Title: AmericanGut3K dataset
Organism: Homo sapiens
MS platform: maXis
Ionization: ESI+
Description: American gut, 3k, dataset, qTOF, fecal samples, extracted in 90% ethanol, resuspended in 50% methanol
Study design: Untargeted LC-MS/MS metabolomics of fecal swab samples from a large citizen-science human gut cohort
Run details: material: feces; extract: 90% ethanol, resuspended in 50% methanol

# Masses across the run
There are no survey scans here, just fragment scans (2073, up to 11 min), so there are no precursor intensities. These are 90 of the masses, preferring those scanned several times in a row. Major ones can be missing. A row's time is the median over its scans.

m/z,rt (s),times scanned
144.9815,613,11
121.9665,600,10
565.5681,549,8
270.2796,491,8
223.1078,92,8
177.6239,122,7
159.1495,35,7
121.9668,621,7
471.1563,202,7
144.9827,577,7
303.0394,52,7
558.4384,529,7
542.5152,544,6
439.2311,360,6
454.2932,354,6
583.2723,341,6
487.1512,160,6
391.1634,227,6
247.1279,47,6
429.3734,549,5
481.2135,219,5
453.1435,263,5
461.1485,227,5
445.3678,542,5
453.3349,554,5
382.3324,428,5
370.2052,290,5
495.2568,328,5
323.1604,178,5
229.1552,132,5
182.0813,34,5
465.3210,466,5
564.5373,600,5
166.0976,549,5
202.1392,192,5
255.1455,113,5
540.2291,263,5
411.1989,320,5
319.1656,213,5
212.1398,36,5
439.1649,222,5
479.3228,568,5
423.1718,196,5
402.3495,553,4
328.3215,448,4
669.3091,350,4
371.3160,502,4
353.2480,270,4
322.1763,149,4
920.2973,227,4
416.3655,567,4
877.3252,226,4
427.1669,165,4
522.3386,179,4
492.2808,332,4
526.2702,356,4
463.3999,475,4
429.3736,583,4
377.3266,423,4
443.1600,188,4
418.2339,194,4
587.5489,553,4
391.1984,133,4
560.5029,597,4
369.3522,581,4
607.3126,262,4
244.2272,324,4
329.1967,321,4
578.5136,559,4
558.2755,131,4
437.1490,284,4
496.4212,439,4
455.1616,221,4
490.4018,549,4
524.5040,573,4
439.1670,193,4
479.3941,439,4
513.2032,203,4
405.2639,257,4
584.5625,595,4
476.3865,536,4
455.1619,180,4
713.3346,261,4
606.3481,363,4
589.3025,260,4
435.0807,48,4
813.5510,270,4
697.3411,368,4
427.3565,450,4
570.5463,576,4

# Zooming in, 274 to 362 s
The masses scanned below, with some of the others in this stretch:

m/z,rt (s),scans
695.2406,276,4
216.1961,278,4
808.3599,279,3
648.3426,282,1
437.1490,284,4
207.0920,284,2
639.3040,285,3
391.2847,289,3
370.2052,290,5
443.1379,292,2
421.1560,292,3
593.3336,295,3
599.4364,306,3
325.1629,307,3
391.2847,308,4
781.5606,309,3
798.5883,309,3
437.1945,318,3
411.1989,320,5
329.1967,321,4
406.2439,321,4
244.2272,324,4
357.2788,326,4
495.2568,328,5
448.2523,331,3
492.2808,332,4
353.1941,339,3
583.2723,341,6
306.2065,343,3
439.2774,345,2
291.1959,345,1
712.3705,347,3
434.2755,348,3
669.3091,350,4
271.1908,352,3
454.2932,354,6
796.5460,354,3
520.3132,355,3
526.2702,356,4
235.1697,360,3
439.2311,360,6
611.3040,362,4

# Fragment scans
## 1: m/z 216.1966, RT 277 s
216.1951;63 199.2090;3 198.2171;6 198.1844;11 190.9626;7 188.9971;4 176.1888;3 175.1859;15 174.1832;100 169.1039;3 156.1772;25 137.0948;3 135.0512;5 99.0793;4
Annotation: Composition C12H26NO2+; not identified further. This scan alone may not settle the call. Much of the strong signal is not assigned to this ion.

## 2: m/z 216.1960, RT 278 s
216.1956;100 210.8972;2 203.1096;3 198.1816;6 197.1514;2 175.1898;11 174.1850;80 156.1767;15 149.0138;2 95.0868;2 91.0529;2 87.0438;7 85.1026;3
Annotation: C12H26NO2+; most likely C12H25NO2 as [M+H]+. No structure assigned. This scan alone may not settle the call. Confidence 0.92.
Annotated peaks:
  87.0438 C4H7O2+
  174.1850 C10H24NO+ (loss of C2H2O)
  216.1956 C12H26NO2+ (precursor)
Chance of each structure for C12H25NO2 [M+H]+:
  CC(=O)NCCCCCCCCCCO (in silico), p=0.13
  CCCCCCCCN(CCO)C(C)=O (in silico), p=0.04
  not listed, p=0.83

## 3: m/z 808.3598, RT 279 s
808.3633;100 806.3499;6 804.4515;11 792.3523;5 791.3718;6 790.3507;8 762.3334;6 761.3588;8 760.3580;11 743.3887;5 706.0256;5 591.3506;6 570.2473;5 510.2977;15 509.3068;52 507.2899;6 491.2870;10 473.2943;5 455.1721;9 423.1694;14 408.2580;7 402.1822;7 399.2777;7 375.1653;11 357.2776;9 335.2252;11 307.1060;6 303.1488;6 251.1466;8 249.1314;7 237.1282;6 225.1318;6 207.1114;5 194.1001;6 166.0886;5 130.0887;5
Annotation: Mass differences fit H2O to 790.3507, CH4S to 760.3580.

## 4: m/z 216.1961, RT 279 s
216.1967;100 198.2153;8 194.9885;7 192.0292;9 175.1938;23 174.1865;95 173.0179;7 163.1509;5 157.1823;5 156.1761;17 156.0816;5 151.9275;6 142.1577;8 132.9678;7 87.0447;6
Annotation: C12H26NO2+; most likely C12H25NO2 as [M+H]+. No structure assigned. This scan alone may not settle the call. Confidence 0.89.
Annotated peaks:
  87.0447 C4H7O2+
  174.1865 C10H24NO+ (loss of C2H2O)
  216.1967 C12H26NO2+ (precursor)
Chance of each structure for C12H25NO2 [M+H]+:
  CC(=O)NCCCCCCCCCCO (in silico), p=0.13
  CCCCCCCCN(CCO)C(C)=O (in silico), p=0.05
  not listed, p=0.82

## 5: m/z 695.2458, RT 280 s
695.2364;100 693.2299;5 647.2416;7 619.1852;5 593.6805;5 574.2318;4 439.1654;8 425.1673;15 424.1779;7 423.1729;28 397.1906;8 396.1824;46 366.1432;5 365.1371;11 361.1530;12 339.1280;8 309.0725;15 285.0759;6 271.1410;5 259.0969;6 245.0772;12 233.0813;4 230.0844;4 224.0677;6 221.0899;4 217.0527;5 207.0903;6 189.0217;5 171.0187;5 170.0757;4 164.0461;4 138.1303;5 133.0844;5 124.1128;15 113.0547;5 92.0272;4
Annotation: Mass differences fit CH4S to 647.2416. By mass alone: 124.1128 C8H14N+.

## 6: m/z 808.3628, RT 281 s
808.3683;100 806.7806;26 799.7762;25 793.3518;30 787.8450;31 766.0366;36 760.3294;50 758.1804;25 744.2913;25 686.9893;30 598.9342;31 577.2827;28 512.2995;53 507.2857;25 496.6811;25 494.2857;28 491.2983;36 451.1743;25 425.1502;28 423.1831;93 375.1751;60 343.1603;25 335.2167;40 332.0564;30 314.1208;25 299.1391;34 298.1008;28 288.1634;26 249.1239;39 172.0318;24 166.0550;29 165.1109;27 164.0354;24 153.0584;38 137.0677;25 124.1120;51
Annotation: By mass alone: 124.1120 C8H14N+.

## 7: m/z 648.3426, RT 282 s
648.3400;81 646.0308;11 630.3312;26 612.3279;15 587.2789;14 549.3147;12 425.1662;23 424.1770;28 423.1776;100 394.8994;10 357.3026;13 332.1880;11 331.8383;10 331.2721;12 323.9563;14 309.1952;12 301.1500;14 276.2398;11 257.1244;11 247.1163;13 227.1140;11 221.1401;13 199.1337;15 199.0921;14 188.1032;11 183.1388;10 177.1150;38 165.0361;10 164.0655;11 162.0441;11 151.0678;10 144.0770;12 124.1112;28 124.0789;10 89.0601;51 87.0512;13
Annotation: Mass differences fit H2O to 630.3312. By mass alone: 144.0770 C5H10N3O2+, 89.0601 C4H9O2+. Often a marker: 89.0601 (polyethylene glycol unit); isomers are possible.

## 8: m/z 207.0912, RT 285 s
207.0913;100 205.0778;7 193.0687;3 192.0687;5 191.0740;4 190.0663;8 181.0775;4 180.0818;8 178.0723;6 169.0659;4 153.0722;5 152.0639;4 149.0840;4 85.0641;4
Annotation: Composition C14H11N2+; not identified further. This scan alone may not settle the call.

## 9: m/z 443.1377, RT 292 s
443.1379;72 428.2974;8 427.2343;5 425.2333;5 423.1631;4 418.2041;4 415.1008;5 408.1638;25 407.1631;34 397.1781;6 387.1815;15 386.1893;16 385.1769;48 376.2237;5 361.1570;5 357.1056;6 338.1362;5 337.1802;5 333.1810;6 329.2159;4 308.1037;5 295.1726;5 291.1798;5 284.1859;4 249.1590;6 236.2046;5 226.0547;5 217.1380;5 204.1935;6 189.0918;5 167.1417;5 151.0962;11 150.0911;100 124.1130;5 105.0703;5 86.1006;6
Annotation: By mass alone: 124.1130 C8H14N+, 105.0703 C8H9+.

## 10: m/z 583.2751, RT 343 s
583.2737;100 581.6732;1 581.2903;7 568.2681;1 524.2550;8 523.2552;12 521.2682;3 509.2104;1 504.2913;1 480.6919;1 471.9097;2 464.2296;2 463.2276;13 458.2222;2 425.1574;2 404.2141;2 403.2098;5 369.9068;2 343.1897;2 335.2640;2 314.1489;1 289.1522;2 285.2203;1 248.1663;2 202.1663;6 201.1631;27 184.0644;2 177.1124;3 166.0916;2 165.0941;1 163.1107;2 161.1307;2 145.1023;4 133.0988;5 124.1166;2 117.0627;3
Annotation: Best ion formula, uncertain: C27H44NaO12+. This scan alone may not settle the call. Confidence 0.78.
Annotated peaks:
  145.1023 C11H13+
  177.1124 C8H17O4+
  201.1631 C15H21+
  343.1897 C19H28NaO4+
  403.2098 C21H32NaO6+
  523.2552 C27H39O10+
  583.2737 C27H44NaO12+ (precursor)

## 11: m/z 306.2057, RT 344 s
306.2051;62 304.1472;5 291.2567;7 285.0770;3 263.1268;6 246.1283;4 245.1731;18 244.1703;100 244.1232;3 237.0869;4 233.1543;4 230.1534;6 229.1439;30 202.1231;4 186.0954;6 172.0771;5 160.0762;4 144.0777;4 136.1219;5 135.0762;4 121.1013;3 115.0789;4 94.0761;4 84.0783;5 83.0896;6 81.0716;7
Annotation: C18H28NO3+; most likely C18H27NO3 as [M+H]+. No structure assigned. This scan alone may not settle the call. Confidence 0.91.
Annotated peaks:
  202.1231 C13H16NO+
  230.1534 C15H20NO+ (loss of C3H8O2)
  233.1543 C15H21O2+ (loss of C3H7NO)
  244.1703 C16H22NO+ (loss of C2H6O2)
  306.2051 C18H28NO3+ (precursor)
Chance of each structure for C18H27NO3 [M+H]+:
  Droxypropine, CCC(=O)C1(c2ccccc2)CCN(CCOCCO)CC1, p=0.42
  not listed, p=0.58

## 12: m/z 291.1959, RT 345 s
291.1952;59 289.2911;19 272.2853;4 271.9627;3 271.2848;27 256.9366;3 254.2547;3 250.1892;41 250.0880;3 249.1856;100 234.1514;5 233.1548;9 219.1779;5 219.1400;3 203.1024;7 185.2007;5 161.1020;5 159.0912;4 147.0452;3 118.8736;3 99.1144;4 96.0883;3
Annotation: Composition C18H27O3+; not identified further. Confidence 0.92.
Annotated peaks:
  233.1548 C15H21O2+ (loss of C3H6O)
  249.1856 C16H25O2+ (loss of C2H2O)
  291.1952 C18H27O3+ (precursor)

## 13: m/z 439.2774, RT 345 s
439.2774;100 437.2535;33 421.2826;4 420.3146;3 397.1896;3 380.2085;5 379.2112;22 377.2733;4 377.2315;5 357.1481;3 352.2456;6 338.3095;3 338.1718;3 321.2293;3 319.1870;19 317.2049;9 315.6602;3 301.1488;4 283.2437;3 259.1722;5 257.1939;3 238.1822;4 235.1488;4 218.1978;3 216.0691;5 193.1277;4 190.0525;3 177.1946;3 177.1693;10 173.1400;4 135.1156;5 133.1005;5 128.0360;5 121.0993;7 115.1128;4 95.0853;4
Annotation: Composition C21H40N2NaO6+; not identified further. This ion alone may not settle the call.

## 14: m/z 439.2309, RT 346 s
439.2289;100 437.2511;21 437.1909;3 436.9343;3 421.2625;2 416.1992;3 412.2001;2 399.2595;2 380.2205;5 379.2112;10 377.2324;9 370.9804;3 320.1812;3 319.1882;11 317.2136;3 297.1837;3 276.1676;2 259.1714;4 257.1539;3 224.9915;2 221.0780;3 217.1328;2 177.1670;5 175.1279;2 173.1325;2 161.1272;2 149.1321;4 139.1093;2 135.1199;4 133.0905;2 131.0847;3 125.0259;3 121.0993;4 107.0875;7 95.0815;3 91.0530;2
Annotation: Best ion formula, uncertain: C21H36NaO8+.

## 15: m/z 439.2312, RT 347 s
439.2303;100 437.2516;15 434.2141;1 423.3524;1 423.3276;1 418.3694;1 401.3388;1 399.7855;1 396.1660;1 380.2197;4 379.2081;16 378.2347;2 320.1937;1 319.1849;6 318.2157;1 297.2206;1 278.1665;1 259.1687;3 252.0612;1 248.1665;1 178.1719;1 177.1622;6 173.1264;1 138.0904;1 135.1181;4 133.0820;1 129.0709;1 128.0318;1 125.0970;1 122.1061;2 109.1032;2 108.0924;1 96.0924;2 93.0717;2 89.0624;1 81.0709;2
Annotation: Best ion formula, uncertain: C21H36NaO8+. This scan alone may not settle the call.

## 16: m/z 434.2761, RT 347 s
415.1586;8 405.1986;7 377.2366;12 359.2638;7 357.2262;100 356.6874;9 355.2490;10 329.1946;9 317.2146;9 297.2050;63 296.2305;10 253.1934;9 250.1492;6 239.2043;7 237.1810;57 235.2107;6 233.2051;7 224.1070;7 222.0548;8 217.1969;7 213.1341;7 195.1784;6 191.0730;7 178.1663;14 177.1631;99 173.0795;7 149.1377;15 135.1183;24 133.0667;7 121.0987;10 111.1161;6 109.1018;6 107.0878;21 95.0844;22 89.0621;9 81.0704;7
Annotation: C21H40NO8+; most likely C21H36O8 as [M+NH4]+. No structure assigned. This scan alone may not settle the call. Confidence 0.92.
Annotated peaks:
  81.0704 C6H9+
  109.1018 C8H13+
  111.1161 C8H15+
  177.1631 C13H21+
  224.1070 C15H14NO+
  297.2050 C17H29O4+
  355.2490 C20H35O5+ (loss of CH5NO3)
  357.2262 C19H33O6+ (loss of C2H7NO2)
Chance of each structure for C21H36O8 [M+NH4]+:
  [7-acetyloxy-4,4-bis(3-acetyloxypropyl)heptyl] acetate, CC(=O)OCCCC(CCCOC(C)=O)(CCCOC(C)=O)CCCOC(C)=O, p=0.18
  [(2S,3S,4R)-2,3,4-triacetyloxytridecyl] acetate, CCCCCCCCCC(OC(C)=O)C(OC(C)=O)C(COC(C)=O)OC(C)=O, p=0.03
  not listed, p=0.79

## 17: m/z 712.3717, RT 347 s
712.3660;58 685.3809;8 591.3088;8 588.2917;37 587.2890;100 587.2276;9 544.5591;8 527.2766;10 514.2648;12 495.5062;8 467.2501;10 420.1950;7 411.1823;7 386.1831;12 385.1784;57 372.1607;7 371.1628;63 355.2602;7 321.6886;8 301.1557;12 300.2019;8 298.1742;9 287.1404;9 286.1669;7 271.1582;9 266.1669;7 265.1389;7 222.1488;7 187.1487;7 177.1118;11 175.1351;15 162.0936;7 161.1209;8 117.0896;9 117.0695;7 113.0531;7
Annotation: By mass alone: 117.0695 C9H9+.

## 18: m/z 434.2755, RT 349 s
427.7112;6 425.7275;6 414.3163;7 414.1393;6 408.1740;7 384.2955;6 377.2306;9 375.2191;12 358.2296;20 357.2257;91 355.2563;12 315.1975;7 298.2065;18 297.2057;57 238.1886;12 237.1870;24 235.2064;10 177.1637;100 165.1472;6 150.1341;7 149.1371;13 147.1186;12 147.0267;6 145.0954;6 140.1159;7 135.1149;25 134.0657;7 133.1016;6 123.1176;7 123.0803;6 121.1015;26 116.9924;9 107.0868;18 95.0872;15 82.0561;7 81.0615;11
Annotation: Composition C21H40NO8+; not identified further. This scan alone may not settle the call.

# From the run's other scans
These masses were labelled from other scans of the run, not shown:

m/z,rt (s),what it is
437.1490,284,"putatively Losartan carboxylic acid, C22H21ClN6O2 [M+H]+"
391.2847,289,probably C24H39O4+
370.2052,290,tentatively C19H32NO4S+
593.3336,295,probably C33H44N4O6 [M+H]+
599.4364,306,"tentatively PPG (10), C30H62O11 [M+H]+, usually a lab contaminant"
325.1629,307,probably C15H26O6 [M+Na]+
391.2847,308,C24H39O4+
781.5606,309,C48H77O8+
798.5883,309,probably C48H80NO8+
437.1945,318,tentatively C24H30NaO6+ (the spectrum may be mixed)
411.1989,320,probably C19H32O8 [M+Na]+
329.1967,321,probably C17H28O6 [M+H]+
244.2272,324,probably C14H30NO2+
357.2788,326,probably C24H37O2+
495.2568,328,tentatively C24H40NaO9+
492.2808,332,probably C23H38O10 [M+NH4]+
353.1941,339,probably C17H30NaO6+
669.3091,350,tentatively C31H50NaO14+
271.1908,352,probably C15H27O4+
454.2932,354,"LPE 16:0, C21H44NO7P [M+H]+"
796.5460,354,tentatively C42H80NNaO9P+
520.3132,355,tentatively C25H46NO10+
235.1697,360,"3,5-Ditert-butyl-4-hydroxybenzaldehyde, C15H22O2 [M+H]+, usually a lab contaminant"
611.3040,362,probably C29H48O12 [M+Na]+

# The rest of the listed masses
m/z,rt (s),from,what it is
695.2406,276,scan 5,no label
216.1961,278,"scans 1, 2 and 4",probably C12H25NO2 [M+H]+
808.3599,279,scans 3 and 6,no label
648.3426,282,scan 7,no label
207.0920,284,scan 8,probably C14H11N2+
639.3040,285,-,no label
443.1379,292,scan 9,no label
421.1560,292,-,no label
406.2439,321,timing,probably [M+NH4]+ of the molecule that gives 411.1989 (C19H32O8)
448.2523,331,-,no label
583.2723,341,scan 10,tentatively C27H44NaO12+
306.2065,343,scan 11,probably C18H27NO3 [M+H]+
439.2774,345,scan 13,probably C21H40N2NaO6+
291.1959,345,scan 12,C18H27O3+
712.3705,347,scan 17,no label
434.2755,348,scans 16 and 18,probably C21H36O8 [M+NH4]+
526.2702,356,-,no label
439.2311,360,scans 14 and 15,tentatively C21H36NaO8+

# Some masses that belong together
- At 320 s, 2 masses probably come from one molecule, C19H32O8: 411.1989 [M+Na]+ and 406.2439 [M+NH4]+.